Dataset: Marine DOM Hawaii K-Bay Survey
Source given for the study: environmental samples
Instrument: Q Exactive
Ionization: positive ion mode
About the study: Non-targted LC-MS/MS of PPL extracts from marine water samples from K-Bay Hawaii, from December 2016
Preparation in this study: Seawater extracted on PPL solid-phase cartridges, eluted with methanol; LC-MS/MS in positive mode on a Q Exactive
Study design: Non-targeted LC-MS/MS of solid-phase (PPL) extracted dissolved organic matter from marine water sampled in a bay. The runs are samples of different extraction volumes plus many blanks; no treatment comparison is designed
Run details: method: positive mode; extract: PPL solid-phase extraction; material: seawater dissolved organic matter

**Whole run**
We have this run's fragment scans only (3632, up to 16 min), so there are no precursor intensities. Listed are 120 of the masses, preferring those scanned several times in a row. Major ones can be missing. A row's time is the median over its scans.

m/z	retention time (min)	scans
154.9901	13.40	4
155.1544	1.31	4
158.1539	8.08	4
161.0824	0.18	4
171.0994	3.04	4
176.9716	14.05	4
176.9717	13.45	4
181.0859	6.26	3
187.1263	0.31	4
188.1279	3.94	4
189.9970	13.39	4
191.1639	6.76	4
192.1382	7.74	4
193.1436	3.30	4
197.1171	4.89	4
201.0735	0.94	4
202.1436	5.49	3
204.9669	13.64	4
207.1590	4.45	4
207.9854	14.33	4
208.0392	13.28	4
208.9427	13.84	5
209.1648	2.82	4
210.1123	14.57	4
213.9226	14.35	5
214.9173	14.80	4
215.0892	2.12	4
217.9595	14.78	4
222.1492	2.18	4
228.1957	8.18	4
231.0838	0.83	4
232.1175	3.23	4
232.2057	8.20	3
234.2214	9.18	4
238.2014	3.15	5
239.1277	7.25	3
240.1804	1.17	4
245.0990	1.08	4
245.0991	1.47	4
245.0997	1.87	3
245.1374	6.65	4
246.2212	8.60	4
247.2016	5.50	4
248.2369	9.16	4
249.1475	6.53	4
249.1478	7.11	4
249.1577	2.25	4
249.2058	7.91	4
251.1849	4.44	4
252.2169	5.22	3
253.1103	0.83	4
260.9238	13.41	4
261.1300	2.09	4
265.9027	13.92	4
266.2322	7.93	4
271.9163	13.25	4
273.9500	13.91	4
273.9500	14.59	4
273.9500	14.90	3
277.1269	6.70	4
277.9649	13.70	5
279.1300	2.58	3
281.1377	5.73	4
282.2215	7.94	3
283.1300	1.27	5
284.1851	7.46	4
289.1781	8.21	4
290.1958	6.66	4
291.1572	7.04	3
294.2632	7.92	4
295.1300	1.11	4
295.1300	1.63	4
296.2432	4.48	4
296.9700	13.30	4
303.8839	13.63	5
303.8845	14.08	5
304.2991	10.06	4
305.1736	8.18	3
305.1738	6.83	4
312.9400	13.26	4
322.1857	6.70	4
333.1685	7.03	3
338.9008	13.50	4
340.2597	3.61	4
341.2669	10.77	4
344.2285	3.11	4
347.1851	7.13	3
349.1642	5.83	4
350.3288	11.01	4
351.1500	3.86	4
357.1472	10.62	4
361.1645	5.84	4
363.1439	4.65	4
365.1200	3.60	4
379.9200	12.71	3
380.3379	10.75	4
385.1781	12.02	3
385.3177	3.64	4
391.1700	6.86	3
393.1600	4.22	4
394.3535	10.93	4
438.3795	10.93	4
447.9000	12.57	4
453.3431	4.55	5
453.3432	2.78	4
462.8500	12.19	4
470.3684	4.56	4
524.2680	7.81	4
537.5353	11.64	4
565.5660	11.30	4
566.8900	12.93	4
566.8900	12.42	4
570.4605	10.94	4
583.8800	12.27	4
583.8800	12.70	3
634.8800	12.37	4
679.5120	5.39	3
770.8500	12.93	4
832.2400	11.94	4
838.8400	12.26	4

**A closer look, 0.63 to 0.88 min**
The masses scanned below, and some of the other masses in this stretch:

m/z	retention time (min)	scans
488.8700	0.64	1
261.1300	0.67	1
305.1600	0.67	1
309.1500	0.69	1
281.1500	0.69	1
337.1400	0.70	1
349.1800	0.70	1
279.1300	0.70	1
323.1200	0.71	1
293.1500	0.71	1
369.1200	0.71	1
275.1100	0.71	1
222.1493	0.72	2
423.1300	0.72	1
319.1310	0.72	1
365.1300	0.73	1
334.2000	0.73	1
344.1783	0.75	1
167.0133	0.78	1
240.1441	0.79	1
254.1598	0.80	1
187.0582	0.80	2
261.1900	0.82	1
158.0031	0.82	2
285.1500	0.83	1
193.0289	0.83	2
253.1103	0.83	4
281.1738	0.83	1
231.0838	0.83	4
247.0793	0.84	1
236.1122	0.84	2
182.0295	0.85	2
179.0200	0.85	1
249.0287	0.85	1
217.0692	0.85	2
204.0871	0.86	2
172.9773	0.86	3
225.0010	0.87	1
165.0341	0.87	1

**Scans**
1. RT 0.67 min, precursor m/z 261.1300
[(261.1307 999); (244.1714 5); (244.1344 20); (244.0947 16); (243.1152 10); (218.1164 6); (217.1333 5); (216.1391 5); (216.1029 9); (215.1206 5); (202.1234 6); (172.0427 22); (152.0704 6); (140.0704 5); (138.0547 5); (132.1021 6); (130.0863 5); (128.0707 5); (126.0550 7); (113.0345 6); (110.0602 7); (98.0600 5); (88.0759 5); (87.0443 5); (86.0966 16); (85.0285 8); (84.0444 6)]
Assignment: Probably not a sample metabolite as such: calcium adduct ion, CaC10H25N2OS+.

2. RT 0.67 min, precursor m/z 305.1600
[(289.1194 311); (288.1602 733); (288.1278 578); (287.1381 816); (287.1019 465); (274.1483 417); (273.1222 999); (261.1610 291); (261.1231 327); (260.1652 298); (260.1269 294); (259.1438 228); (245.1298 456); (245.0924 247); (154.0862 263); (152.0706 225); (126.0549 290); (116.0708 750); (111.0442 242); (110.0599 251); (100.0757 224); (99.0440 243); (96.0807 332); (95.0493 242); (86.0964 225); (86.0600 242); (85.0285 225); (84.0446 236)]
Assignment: Fragments with one fitting formula: 116.0708 C5H10NO2+, 96.0807 C6H10N+, 86.0964 C5H12N+, 86.0600 C4H8NO+, 85.0285 C4H5O2+, 84.0446 C4H6NO+. Often a marker: 86.0964 (leucine or isoleucine immonium), 84.0446 (glutamate or glutamine fragment); isomers are possible.

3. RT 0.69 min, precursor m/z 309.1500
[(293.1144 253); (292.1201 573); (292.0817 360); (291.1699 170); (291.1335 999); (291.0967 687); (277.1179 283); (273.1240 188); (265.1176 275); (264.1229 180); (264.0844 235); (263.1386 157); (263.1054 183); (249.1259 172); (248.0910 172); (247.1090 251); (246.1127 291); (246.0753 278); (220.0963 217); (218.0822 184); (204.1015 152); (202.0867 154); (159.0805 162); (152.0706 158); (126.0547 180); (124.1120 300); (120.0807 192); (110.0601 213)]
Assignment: Fragments with one fitting formula: 124.1120 C8H14N+.

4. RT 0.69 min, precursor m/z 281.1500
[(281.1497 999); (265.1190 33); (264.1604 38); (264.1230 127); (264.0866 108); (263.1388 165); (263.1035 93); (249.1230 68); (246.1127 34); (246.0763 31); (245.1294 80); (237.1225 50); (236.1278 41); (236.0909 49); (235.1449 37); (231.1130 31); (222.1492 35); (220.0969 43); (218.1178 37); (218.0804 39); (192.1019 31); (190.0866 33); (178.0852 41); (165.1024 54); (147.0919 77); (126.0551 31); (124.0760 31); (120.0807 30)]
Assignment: The ion is C14H21N2O4+.
Peak formulas, by exact mass:
120.0807 = C8H10N+ (C6H11NO4 lost)
124.0760 = C7H10NO+ (C7H11NO3 lost)
126.0551 = C6H8NO2+ (C8H13NO2 lost)
147.0919 = C9H11N2+ (C5H10O4 lost)
165.1024 = C9H13N2O+ (C5H8O3 lost)
178.0852 = C10H12NO2+ (C4H9NO2 lost)
190.0866 = C11H12NO2+ (C3H9NO2 lost)
192.1019 = C11H14NO2+ (C3H7NO2 lost)
218.0804 = C12H12NO3+
218.1178 = C13H16NO2+ (CH5NO2 lost)
220.0969 = C12H14NO3+ (C2H7NO lost)
222.1492 = C13H20NO2+ (CHNO2 lost)
231.1130 = C13H15N2O2+
235.1449 = C13H19N2O2+ (CH2O2 lost)
236.0909 = C12H14NO4+ (C2H7N lost)
236.1278 = C13H18NO3+ (CH3NO lost)
237.1225 = C12H17N2O3+ (C2H4O lost)
245.1294 = C14H17N2O2+ (2 H2O lost)
246.1127 = C14H16NO3+ (H2O + NH3 lost)
249.1230 = C13H17N2O3+ (CH4O lost)
263.1388 = C14H19N2O3+ (H2O lost)
264.1230 = C14H18NO4+ (NH3 lost)
265.1190 = C13H17N2O4+ (CH4 lost)
281.1497 = C14H21N2O4+ (precursor)

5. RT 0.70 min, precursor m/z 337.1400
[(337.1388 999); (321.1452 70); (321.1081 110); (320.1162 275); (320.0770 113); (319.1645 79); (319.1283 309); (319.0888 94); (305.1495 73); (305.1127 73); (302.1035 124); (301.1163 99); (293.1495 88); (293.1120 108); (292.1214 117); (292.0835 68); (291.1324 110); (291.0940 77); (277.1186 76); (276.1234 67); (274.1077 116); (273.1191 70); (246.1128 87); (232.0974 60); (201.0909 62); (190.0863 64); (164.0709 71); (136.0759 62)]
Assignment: Losses from the precursor: H2O to 319.1283, H2O + NH3 to 302.1035, CO2 to 293.1495, C2H4O2 to 277.1186.

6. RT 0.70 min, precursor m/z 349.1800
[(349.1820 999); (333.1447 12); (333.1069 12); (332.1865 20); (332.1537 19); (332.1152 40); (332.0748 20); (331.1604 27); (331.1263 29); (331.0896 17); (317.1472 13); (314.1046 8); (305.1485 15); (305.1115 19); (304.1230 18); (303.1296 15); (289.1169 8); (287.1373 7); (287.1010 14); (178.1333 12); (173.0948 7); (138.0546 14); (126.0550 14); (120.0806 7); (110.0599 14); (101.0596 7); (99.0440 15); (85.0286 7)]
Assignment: Losses from the precursor: NH3 to 332.1537, C2H7N to 304.1230. Fragments with one fitting formula: 120.0806 C8H10N+, 85.0286 C4H5O2+. Often a marker: 120.0806 (phenylalanine immonium); isomers are possible.

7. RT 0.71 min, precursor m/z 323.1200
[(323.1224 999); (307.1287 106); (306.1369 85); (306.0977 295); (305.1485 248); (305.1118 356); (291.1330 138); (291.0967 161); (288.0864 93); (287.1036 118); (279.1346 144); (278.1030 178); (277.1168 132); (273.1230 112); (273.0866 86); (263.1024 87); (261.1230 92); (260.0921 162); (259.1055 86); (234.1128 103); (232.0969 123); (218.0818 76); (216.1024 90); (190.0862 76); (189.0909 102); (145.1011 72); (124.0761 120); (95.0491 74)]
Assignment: Losses from the precursor: CH2O2 + H2O to 259.1055. Fragments with one fitting formula: 145.1011 C11H13+.

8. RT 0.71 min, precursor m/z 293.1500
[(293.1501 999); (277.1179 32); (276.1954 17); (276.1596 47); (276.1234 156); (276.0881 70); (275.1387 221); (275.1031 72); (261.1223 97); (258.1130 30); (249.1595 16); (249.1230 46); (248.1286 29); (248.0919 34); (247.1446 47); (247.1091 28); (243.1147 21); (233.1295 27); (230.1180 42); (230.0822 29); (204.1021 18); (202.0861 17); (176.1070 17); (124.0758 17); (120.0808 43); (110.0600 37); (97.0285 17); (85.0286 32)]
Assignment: The ion is C15H21N2O4+.
Peak formulas, by exact mass:
85.0286 = C4H5O2+
97.0285 = C5H5O2+ (C10H16N2O2 lost)
110.0600 = C6H8NO+ (C9H13NO3 lost)
120.0808 = C8H10N+ (C7H11NO4 lost)
124.0758 = C7H10NO+ (C8H11NO3 lost)
176.1070 = C11H14NO+ (C4H7NO3 lost)
202.0861 = C12H12NO2+ (C3H9NO2 lost)
204.1021 = C12H14NO2+ (C3H7NO2 lost)
230.0822 = C13H12NO3+
230.1180 = C14H16NO2+ (CH5NO2 lost)
233.1295 = C13H17N2O2+ (C2H4O2 lost)
243.1147 = C14H15N2O2+
247.1091 = C13H15N2O3+ (C2H6O lost)
247.1446 = C14H19N2O2+ (CH2O2 lost)
248.0919 = C13H14NO4+ (C2H7N lost)
248.1286 = C14H18NO3+ (CH3NO lost)
249.1230 = C13H17N2O3+ (C2H4O lost)
249.1595 = C14H21N2O2+ (CO2 lost)
258.1130 = C15H16NO3+ (H2O + NH3 lost)
261.1223 = C14H17N2O3+ (CH4O lost)
275.1387 = C15H19N2O3+ (H2O lost)
276.1234 = C15H18NO4+ (NH3 lost)
277.1179 = C14H17N2O4+ (CH4 lost)
293.1501 = C15H21N2O4+ (precursor)

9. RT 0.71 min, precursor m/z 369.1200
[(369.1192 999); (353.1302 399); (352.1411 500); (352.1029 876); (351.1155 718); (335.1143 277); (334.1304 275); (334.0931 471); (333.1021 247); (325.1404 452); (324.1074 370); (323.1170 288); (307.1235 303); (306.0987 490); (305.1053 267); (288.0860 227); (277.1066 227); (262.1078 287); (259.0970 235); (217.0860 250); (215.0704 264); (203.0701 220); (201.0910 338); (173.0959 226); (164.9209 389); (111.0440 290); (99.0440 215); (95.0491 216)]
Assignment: Likely metal adduct ion.

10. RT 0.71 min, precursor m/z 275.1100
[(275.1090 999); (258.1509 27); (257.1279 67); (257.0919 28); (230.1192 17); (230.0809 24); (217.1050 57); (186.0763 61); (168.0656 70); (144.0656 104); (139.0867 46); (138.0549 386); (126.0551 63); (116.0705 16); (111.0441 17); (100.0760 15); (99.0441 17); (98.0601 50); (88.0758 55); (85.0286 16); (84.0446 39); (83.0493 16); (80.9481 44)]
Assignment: Fragments with one fitting formula: 144.0656 C6H10NO3+, 88.0758 C4H10NO+, 84.0446 C4H6NO+.

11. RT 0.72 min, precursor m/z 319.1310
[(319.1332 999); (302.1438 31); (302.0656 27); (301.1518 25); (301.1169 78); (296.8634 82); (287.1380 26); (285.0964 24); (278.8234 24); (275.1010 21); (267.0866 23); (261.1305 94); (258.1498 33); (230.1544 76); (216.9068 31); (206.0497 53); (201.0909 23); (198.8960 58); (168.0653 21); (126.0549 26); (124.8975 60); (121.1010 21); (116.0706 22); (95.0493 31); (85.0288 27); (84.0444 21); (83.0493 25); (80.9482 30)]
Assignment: Fragments with one fitting formula: 121.1010 C9H13+, 116.0706 C5H10NO2+, 85.0288 C4H5O2+, 84.0444 C4H6NO+. Often a marker: 84.0444 (glutamate or glutamine fragment); isomers are possible.

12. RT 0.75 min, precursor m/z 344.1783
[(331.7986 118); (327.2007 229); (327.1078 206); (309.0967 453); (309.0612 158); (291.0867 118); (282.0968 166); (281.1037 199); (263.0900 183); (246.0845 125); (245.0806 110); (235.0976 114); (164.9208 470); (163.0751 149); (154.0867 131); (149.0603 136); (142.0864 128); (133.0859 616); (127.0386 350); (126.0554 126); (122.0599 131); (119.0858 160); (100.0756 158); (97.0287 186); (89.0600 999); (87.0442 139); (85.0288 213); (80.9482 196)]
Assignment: Fragments with one fitting formula: 119.0858 C9H11+, 89.0600 C4H9O2+, 87.0442 C4H7O2+, 85.0288 C4H5O2+. Often a marker: 89.0600 (polyethylene glycol unit); isomers are possible.

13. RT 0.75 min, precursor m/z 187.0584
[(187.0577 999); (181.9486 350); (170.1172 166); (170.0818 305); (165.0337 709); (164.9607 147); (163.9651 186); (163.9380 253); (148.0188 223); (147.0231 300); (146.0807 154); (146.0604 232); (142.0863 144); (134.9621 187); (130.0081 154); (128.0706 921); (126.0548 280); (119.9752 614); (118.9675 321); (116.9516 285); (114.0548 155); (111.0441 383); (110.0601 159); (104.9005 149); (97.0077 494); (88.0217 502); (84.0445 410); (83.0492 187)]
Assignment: Best ion formula, uncertain: C6H12NaO5+. The call may need more than this one scan. Some main peaks are unassigned, so the spectrum may be mixed.

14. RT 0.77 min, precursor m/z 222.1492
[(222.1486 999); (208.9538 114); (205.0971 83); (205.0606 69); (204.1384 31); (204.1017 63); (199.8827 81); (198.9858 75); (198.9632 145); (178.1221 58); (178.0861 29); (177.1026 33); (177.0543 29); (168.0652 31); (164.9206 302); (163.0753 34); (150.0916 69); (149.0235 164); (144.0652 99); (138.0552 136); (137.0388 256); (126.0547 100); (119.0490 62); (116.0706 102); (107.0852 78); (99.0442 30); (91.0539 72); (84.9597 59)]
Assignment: Best ion formula, uncertain: C13H20NO2+.

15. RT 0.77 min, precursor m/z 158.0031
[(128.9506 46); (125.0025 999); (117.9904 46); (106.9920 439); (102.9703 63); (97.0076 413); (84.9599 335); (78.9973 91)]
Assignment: Probably not a sample metabolite as such: calcium adduct ion, CaC6H4N3+.

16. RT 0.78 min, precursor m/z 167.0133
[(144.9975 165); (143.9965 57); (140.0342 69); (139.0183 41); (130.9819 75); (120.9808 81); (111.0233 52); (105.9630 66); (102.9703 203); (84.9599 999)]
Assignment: Likely inorganic or metal-containing ion.

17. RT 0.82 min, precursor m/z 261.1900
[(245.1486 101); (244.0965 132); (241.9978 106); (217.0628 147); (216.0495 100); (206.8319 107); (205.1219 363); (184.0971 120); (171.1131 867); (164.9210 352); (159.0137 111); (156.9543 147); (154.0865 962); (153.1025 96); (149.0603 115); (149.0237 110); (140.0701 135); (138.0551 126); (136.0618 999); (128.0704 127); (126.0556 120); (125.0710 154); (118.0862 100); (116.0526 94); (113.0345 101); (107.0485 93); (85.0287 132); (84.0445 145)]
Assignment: No annotation.

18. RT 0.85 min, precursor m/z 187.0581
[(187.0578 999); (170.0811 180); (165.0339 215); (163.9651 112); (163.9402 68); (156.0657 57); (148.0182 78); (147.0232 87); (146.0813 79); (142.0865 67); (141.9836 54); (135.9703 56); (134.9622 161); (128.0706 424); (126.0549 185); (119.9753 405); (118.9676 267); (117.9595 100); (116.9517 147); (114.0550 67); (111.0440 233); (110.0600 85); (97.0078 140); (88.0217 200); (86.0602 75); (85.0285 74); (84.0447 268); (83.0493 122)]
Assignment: Best ion formula, uncertain: C6H12NaO5+. This scan alone may not settle the call. Some main peaks are unassigned, so the spectrum may be mixed.

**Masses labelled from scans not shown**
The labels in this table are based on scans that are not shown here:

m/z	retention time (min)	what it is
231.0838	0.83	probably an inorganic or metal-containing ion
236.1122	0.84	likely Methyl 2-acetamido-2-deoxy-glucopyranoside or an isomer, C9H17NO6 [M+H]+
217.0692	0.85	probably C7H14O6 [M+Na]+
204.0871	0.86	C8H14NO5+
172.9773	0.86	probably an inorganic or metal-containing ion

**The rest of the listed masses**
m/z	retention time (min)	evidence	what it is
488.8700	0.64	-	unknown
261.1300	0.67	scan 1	probably a calcium adduct ion
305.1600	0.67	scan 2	unknown
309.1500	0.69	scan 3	unknown
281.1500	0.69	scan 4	C14H21N2O4+
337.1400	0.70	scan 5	unknown
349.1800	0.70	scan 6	unknown
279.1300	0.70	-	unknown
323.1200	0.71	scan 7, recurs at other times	unknown (perhaps background, or a peak's tail)
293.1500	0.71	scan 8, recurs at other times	C15H21N2O4+ (perhaps background, or a peak's tail)
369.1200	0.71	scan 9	probably a metal adduct ion
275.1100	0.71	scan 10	unknown
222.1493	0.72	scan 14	tentatively C13H20NO2+
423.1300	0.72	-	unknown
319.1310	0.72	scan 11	unknown
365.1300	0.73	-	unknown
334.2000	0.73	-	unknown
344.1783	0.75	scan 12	unknown
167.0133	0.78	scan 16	probably an inorganic or metal-containing ion
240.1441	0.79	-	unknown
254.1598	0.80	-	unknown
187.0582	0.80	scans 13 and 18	tentatively C6H12NaO5+ (the spectrum may be mixed)
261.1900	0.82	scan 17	unknown
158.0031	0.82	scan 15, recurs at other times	probably a calcium adduct ion (perhaps background, or a peak's tail)
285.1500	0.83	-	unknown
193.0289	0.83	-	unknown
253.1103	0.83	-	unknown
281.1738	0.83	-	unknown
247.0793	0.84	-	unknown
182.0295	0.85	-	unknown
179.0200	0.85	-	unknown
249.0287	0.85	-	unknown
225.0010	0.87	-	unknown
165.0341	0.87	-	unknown